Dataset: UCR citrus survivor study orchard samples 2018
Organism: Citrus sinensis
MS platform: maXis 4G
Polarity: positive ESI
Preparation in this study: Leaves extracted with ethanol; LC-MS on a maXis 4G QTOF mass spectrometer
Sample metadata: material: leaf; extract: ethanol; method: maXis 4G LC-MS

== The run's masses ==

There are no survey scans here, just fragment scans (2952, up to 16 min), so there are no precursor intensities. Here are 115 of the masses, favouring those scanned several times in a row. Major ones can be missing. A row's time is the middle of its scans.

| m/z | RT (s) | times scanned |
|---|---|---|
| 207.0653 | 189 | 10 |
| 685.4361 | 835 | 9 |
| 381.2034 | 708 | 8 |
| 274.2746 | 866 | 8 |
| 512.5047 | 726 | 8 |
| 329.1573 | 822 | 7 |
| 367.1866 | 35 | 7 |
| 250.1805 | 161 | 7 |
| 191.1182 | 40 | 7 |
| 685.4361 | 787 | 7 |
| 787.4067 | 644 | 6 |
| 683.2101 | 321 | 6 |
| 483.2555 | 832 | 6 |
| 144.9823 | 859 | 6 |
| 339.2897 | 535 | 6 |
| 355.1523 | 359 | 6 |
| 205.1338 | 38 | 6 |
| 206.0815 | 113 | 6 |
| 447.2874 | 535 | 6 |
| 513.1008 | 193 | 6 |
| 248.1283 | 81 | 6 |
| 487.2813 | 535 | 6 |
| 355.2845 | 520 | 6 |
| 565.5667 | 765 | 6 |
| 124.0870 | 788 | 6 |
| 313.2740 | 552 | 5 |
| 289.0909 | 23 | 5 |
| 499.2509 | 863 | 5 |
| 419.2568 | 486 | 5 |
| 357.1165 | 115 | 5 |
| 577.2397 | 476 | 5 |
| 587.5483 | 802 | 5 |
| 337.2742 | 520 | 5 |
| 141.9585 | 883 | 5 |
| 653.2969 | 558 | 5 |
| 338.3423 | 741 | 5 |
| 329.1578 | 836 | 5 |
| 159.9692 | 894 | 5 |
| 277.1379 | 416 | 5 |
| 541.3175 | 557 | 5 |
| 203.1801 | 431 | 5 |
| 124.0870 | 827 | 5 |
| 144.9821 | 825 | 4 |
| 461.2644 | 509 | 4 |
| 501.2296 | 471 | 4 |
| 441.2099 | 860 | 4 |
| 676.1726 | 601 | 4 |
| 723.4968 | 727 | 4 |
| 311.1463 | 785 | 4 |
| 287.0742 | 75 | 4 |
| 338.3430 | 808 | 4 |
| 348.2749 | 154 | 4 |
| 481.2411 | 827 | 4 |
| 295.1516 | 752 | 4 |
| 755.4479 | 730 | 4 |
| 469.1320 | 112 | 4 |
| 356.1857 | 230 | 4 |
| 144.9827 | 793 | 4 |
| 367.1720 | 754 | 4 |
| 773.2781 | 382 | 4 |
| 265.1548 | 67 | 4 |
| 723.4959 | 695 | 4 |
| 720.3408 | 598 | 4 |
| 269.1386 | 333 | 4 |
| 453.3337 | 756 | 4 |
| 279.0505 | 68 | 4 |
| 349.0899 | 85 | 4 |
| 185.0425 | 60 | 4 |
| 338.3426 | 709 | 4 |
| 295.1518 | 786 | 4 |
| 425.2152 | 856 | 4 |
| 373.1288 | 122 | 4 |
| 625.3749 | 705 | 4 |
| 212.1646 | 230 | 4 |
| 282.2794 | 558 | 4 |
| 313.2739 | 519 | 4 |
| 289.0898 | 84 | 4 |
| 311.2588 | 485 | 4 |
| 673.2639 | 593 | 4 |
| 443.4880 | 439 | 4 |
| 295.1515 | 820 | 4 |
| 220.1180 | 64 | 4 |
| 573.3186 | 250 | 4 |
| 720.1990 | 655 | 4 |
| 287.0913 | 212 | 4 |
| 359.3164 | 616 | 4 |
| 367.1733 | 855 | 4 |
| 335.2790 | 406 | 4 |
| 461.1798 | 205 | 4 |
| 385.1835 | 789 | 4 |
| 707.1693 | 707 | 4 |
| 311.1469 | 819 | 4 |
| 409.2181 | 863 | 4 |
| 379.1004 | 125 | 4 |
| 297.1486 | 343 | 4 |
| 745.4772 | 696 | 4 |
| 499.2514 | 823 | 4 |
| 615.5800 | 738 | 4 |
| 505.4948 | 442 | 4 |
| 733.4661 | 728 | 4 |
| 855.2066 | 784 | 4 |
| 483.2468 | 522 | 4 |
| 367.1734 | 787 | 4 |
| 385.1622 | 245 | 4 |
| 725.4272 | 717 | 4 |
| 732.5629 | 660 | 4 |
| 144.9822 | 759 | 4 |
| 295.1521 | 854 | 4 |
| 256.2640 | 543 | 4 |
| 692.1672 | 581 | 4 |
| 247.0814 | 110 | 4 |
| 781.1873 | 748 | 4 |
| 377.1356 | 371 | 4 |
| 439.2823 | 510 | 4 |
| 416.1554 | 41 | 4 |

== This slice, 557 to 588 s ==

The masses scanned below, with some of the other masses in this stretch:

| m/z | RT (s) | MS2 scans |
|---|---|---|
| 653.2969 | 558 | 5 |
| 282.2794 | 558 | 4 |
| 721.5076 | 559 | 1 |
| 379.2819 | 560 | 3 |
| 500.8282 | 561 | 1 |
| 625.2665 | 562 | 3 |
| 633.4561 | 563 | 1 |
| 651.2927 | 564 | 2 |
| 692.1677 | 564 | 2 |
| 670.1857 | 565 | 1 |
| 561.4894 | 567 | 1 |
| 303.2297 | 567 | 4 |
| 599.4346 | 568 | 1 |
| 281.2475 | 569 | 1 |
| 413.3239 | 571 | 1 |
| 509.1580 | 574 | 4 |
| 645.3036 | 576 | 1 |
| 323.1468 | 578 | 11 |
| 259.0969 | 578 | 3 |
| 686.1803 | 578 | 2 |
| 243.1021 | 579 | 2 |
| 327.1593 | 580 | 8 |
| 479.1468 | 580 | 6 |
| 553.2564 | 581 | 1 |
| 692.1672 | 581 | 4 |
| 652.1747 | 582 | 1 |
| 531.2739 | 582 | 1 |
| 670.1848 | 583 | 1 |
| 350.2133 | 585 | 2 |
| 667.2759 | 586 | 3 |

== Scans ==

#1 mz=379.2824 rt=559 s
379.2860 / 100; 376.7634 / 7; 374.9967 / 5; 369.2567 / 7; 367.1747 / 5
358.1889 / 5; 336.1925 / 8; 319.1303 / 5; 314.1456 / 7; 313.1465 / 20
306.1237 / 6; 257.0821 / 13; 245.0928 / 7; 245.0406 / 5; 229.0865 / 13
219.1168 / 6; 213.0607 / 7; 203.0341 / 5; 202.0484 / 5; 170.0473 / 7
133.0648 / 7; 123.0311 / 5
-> Ion formula probably C23H39O4+. This scan alone may not settle the call.

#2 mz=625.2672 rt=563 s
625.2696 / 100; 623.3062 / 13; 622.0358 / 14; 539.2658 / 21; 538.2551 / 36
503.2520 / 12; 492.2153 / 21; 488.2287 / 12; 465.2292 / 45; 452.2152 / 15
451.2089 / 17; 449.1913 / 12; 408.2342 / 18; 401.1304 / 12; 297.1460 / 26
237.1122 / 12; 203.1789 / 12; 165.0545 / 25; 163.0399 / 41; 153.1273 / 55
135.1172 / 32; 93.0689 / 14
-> Mass differences fit C3H2O3 to 539.2658. Small ions: 153.1273 C10H17O+, 135.1172 C10H15+.

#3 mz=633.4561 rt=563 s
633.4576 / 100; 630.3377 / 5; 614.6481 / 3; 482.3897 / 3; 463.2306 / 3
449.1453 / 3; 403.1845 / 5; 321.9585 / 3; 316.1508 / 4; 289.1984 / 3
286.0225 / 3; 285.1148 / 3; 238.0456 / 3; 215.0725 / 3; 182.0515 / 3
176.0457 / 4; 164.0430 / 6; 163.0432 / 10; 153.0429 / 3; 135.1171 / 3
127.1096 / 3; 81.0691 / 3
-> Small ions: 135.1171 C10H15+, 81.0691 C6H9+.

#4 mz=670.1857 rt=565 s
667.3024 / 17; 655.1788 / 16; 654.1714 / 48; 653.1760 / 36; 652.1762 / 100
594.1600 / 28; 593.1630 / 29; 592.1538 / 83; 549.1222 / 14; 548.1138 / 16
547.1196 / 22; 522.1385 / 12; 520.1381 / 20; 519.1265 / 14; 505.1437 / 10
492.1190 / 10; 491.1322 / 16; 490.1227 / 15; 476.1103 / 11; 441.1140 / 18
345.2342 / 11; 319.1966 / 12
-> Mass differences fit H2O to 652.1762, C6H12O6 to 490.1227. Candidate ion formulas, none certain: C29H34F2N3O11S+, score 0.90; C31H32N3O14+, score 0.08. If right, neutral C29H33F2N3O11S, [M+H]+. Assuming C29H34F2N3O11S+: fragment formulas: 652.1762 C29H32F2N3O10S+, 594.1600 C28H30F2NO9S+, 592.1538 C27H28F2N3O8S+, 319.1966 C19H25F2N2+.

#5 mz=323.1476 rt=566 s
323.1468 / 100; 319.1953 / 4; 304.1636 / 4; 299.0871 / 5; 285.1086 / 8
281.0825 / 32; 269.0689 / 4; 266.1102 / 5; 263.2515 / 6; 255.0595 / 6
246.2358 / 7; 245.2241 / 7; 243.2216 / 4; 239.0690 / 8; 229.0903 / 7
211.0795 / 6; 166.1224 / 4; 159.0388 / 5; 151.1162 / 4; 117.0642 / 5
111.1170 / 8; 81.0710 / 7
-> Ion formula probably C15H24NaO6+. This spectrum alone may not be enough to confirm it.

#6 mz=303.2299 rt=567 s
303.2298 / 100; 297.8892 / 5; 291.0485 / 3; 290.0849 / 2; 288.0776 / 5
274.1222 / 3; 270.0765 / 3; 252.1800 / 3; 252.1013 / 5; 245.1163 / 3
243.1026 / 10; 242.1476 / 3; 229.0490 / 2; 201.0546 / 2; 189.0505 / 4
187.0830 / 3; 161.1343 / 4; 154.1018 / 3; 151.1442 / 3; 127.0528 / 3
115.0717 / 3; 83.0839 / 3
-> Ion formula C18H32NaO2+; adduct and structure open. This ion alone may not settle the call.

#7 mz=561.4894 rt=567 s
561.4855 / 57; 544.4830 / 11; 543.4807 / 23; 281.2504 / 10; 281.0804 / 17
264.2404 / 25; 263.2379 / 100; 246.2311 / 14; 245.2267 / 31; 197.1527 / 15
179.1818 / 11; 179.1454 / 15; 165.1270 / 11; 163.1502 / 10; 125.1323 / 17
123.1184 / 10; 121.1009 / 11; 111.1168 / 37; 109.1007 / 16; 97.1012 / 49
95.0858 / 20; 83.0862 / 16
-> Ion formula C36H65O4+; adduct and structure open. Confidence 1.00. Class: Fatty Acyls.
Peaks:
- m/z 83.0862 C6H11+
- m/z 95.0858 C7H11+
- m/z 97.1012 C7H13+
- m/z 109.1007 C8H13+
- m/z 111.1168 C8H15+
- m/z 121.1009 C9H13+
- m/z 125.1323 C9H17+
- m/z 165.1270 C11H17O+
- m/z 197.1527 C12H21O2+
- m/z 245.2267 C18H29+
- m/z 263.2379 C18H31O+
- m/z 561.4855 C36H65O4+ (precursor)

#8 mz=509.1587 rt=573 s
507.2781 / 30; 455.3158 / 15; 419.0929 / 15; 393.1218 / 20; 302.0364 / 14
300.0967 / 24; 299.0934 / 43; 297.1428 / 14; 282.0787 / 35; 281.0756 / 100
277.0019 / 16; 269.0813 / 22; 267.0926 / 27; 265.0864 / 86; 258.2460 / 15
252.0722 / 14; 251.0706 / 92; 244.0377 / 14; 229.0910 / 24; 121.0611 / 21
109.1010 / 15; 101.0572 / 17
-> Ion formula probably C29H26NaO7+. This ion alone may not settle the call.

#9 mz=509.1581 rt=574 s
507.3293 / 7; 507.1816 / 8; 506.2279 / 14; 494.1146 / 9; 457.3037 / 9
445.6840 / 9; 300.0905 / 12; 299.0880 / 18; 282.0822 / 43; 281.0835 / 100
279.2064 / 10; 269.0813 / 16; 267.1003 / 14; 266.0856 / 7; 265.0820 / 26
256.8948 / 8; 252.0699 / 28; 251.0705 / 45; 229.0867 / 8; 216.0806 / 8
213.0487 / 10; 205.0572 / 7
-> Ion formula C29H26NaO7+; adduct and structure open. This ion alone may not settle the call.

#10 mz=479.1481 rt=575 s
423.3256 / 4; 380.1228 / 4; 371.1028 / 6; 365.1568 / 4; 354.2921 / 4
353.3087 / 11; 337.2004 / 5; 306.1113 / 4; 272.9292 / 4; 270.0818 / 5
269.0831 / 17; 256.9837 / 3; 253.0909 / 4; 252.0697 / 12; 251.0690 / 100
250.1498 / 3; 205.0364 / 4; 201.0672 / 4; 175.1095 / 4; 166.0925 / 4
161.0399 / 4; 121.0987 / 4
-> Ion formula probably C28H24NaO6+. This scan alone may not settle the call. Confidence 0.53.
Peaks:
- m/z 251.0690 C16H11O3+
- m/z 371.1028 C25H16NaO2+

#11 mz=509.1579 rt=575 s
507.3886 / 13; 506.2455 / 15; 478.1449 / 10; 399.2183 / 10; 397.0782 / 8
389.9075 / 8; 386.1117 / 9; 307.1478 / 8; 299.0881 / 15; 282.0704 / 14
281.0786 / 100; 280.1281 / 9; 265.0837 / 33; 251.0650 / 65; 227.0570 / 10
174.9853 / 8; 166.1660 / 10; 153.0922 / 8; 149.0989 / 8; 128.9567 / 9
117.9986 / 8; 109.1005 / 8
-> Likely formula C29H26O7 ([M+Na]+, ion C29H26NaO7+). Confidence 0.72. Class: Coumarins and derivatives. This ion alone may not settle the call.
Peaks:
- m/z 109.1005 C8H13+
- m/z 265.0837 C15H14NaO3+
- m/z 281.0786 C15H14NaO4+
- m/z 282.0704 C11H15NaO7+•
- m/z 299.0881 C15H16NaO5+
- m/z 307.1478 C24H19+

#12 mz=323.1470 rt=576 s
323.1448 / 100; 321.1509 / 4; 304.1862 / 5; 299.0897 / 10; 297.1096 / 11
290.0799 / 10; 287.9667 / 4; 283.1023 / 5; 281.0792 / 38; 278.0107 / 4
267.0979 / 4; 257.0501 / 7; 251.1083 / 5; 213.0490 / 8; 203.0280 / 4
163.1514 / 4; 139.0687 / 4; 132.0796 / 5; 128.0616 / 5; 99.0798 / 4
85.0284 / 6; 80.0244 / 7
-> Ion formula probably C15H24NaO6+. Possibly formed in the source.

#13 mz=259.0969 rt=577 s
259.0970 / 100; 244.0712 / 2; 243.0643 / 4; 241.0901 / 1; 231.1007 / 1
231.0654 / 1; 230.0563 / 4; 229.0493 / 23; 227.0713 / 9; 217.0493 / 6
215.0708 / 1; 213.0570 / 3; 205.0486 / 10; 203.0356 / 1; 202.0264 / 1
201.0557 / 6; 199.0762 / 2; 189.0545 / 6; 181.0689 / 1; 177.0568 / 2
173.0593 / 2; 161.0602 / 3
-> Likely formula C15H14O4 ([M+H]+, ion C15H15O4+). Confidence 0.90. Class: Coumarins and derivatives.
Peaks:
- m/z 161.0602 C10H9O2+ (loss of C5H6O2)
- m/z 173.0593 C11H9O2+ (loss of C4H6O2)
- m/z 189.0545 C11H9O3+ (loss of C4H6O)
- m/z 205.0486 C11H9O4+ (loss of C4H6)
- m/z 215.0708 C13H11O3+ (loss of C2H4O)
- m/z 217.0493 C12H9O4+ (loss of C3H6)
- m/z 229.0493 C13H9O4+ (loss of C2H6)
- m/z 230.0563 C13H10O4+•
- m/z 231.0654 C13H11O4+ (loss of C2H4)
- m/z 243.0643 C14H11O4+ (loss of CH4)
- m/z 259.0970 C15H15O4+ (precursor)
Candidates for C15H14O4 [M+H]+, with the chance of each:
- Xanthoxyletin, COc1c2c(cc3oc(=O)ccc13)OC(C)(C)C=C2, p=0.24
- 5-Methoxyseselin, COc1cc2c(c3oc(=O)ccc13)C=CC(C)(C)O2, p=0.07
- other, p=0.69

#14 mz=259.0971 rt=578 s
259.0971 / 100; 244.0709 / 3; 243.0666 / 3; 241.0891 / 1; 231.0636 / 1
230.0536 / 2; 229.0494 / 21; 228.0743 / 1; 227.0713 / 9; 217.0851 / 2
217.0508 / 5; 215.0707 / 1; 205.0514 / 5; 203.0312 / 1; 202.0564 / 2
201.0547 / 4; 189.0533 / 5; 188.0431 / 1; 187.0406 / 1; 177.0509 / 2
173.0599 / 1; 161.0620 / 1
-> Ion formula C15H15O4+; adduct and structure open. This scan alone may not settle the call.

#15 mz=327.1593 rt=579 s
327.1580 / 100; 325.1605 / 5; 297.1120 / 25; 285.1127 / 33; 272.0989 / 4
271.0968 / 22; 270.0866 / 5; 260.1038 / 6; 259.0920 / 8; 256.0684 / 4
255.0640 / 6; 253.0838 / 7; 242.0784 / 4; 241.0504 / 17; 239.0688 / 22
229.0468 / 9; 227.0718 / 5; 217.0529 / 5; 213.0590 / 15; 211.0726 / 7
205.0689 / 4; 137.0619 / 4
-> Likely formula C20H22O4 ([M+H]+, ion C20H23O4+). This scan alone may not settle the call. Confidence 0.84.
Peaks:
- m/z 241.0504 C14H9O4+ (loss of C6H14)
- m/z 255.0640 C15H11O4+ (loss of C5H12)
- m/z 260.1038 C15H16O4+•
- m/z 271.0968 C16H15O4+ (loss of C4H8)
- m/z 285.1127 C17H17O4+ (loss of C3H6)
- m/z 297.1120 C18H17O4+ (loss of C2H6)
- m/z 327.1580 C20H23O4+ (precursor)
Candidates for C20H22O4 [M+H]+, with the chance of each:
- Dentatin, C=CC(C)(C)c1c2c(c(OC)c3ccc(=O)oc13)C=CC(C)(C)O2, p=0.30
- Dehydrodieugenol, C=CCc1cc(OC)c(O)c(-c2cc(CC=C)cc(OC)c2O)c1, p=0.10
- Pulverochromenol, CC(C)=CCc1c2c(cc3c(=O)cc(CO)oc13)C=CC(C)(C)O2, p=0.06
- other, p=0.54

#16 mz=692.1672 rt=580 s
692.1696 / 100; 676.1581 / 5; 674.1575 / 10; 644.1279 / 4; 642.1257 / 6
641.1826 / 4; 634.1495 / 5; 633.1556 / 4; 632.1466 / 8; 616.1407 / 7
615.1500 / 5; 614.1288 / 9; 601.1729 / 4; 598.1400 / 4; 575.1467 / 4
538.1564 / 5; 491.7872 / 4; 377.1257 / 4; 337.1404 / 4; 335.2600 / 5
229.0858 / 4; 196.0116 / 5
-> Ion C27H33F2N3O14P+; neutral C27H32F2N3O14P, RDBE 13; structure open.
Peaks:
- m/z 335.2600 C24H33N+•
- m/z 616.1407 C26H29F2NO12P+ (loss of CH4N2O2)
- m/z 632.1466 C25H29F2N3O12P+ (loss of C2H4O2)
- m/z 634.1495 C26H31F2NO13P+ (loss of CH2N2O)
- m/z 644.1279 C25H28FN3O14P+ (loss of C2H5F)
- m/z 674.1575 C27H31F2N3O13P+ (loss of H2O)
- m/z 692.1696 C27H33F2N3O14P+ (precursor)

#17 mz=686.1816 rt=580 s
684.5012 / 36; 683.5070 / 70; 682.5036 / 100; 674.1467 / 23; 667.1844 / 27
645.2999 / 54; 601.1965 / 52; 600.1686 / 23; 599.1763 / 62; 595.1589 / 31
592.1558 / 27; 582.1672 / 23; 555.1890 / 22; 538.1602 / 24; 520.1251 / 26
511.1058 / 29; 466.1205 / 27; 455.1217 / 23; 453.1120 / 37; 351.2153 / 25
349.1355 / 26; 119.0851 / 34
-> Small ions: 119.0851 C9H11+.

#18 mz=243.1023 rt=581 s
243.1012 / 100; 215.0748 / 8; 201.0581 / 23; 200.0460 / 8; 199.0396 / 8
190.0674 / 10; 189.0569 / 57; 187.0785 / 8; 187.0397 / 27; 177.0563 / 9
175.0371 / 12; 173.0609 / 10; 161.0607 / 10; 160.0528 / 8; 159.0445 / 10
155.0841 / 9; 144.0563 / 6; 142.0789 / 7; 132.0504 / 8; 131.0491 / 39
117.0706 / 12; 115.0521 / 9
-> Ion formula C15H15O3+; adduct and structure open. This scan alone may not settle the call.

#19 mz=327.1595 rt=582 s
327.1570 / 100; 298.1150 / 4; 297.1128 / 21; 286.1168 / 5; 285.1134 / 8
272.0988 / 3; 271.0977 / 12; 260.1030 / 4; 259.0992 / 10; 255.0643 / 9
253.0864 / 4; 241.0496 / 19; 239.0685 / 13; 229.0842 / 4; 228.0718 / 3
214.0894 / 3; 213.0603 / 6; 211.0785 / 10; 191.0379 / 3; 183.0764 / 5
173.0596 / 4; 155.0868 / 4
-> Likely formula C20H22O4 ([M+H]+, ion C20H23O4+).

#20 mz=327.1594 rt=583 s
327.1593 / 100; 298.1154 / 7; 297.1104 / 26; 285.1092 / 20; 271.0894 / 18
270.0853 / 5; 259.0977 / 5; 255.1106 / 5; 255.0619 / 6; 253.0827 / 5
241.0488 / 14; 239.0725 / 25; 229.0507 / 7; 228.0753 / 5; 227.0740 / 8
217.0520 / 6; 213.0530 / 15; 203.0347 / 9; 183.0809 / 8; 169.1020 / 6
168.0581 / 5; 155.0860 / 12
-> Likely formula C20H22O4 ([M+H]+, ion C20H23O4+).

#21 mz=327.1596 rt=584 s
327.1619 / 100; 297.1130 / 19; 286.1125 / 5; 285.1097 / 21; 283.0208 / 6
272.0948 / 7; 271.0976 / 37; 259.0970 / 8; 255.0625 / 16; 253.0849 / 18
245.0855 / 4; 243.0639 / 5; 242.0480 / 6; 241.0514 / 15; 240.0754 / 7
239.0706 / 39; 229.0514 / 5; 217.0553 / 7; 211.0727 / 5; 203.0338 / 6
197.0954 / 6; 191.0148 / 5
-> Mass differences fit C4H8 to 271.0976, C5H8 to 259.0970.

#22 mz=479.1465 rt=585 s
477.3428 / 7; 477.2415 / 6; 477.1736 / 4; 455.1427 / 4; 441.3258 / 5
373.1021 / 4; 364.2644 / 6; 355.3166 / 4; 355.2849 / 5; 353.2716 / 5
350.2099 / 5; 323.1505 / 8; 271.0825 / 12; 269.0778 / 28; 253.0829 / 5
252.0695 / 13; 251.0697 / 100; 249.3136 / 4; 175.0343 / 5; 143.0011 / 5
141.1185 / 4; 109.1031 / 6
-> Ion formula C28H24NaO6+; adduct and structure open. This scan alone may not settle the call. Confidence 0.97.
Peaks:
- m/z 251.0697 C16H11O3+
- m/z 253.0829 C14H14NaO3+
- m/z 269.0778 C14H14NaO4+

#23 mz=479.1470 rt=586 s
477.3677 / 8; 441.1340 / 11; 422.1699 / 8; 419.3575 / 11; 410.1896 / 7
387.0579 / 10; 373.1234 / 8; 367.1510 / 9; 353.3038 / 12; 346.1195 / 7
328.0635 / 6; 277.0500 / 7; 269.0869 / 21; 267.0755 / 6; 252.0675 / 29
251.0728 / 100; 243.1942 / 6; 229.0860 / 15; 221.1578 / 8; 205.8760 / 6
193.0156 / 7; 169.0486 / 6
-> Ion formula probably C28H24NaO6+. This scan alone may not settle the call. Some main peaks are unassigned, so the spectrum may be mixed.

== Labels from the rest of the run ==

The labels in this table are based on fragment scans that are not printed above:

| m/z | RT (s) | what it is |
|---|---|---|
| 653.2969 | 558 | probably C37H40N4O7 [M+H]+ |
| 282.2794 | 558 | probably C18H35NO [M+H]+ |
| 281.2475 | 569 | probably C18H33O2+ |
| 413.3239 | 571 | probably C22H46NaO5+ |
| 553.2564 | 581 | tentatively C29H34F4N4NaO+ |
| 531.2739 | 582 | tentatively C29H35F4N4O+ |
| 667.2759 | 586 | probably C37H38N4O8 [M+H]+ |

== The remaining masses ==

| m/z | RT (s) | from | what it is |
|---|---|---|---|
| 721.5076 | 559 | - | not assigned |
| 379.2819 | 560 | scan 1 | tentatively C23H39O4+ |
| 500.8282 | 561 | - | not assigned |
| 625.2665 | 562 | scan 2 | not assigned |
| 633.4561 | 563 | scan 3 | not assigned |
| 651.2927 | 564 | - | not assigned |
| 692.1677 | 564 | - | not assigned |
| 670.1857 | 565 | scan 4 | not assigned |
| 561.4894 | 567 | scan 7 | C36H65O4+ |
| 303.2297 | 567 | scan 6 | probably C18H32NaO2+ |
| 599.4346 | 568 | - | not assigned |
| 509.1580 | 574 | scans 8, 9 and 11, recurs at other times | probably C29H26O7 [M+Na]+ (perhaps background, or a peak's tail) |
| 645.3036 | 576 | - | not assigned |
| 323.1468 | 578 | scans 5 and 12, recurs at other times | tentatively C15H24NaO6+ (perhaps background, or a peak's tail) |
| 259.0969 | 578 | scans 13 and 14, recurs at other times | probably C15H14O4 [M+H]+ (perhaps background, or a peak's tail) |
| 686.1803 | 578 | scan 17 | not assigned |
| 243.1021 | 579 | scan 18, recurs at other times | probably C15H15O3+ (perhaps background, or a peak's tail) |
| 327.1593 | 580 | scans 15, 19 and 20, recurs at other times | probably C20H22O4 [M+H]+ (perhaps background, or a peak's tail) |
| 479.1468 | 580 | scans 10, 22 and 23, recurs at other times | tentatively C28H24NaO6+ (perhaps background, or a peak's tail) |
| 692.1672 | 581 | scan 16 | C27H33F2N3O14P+ |
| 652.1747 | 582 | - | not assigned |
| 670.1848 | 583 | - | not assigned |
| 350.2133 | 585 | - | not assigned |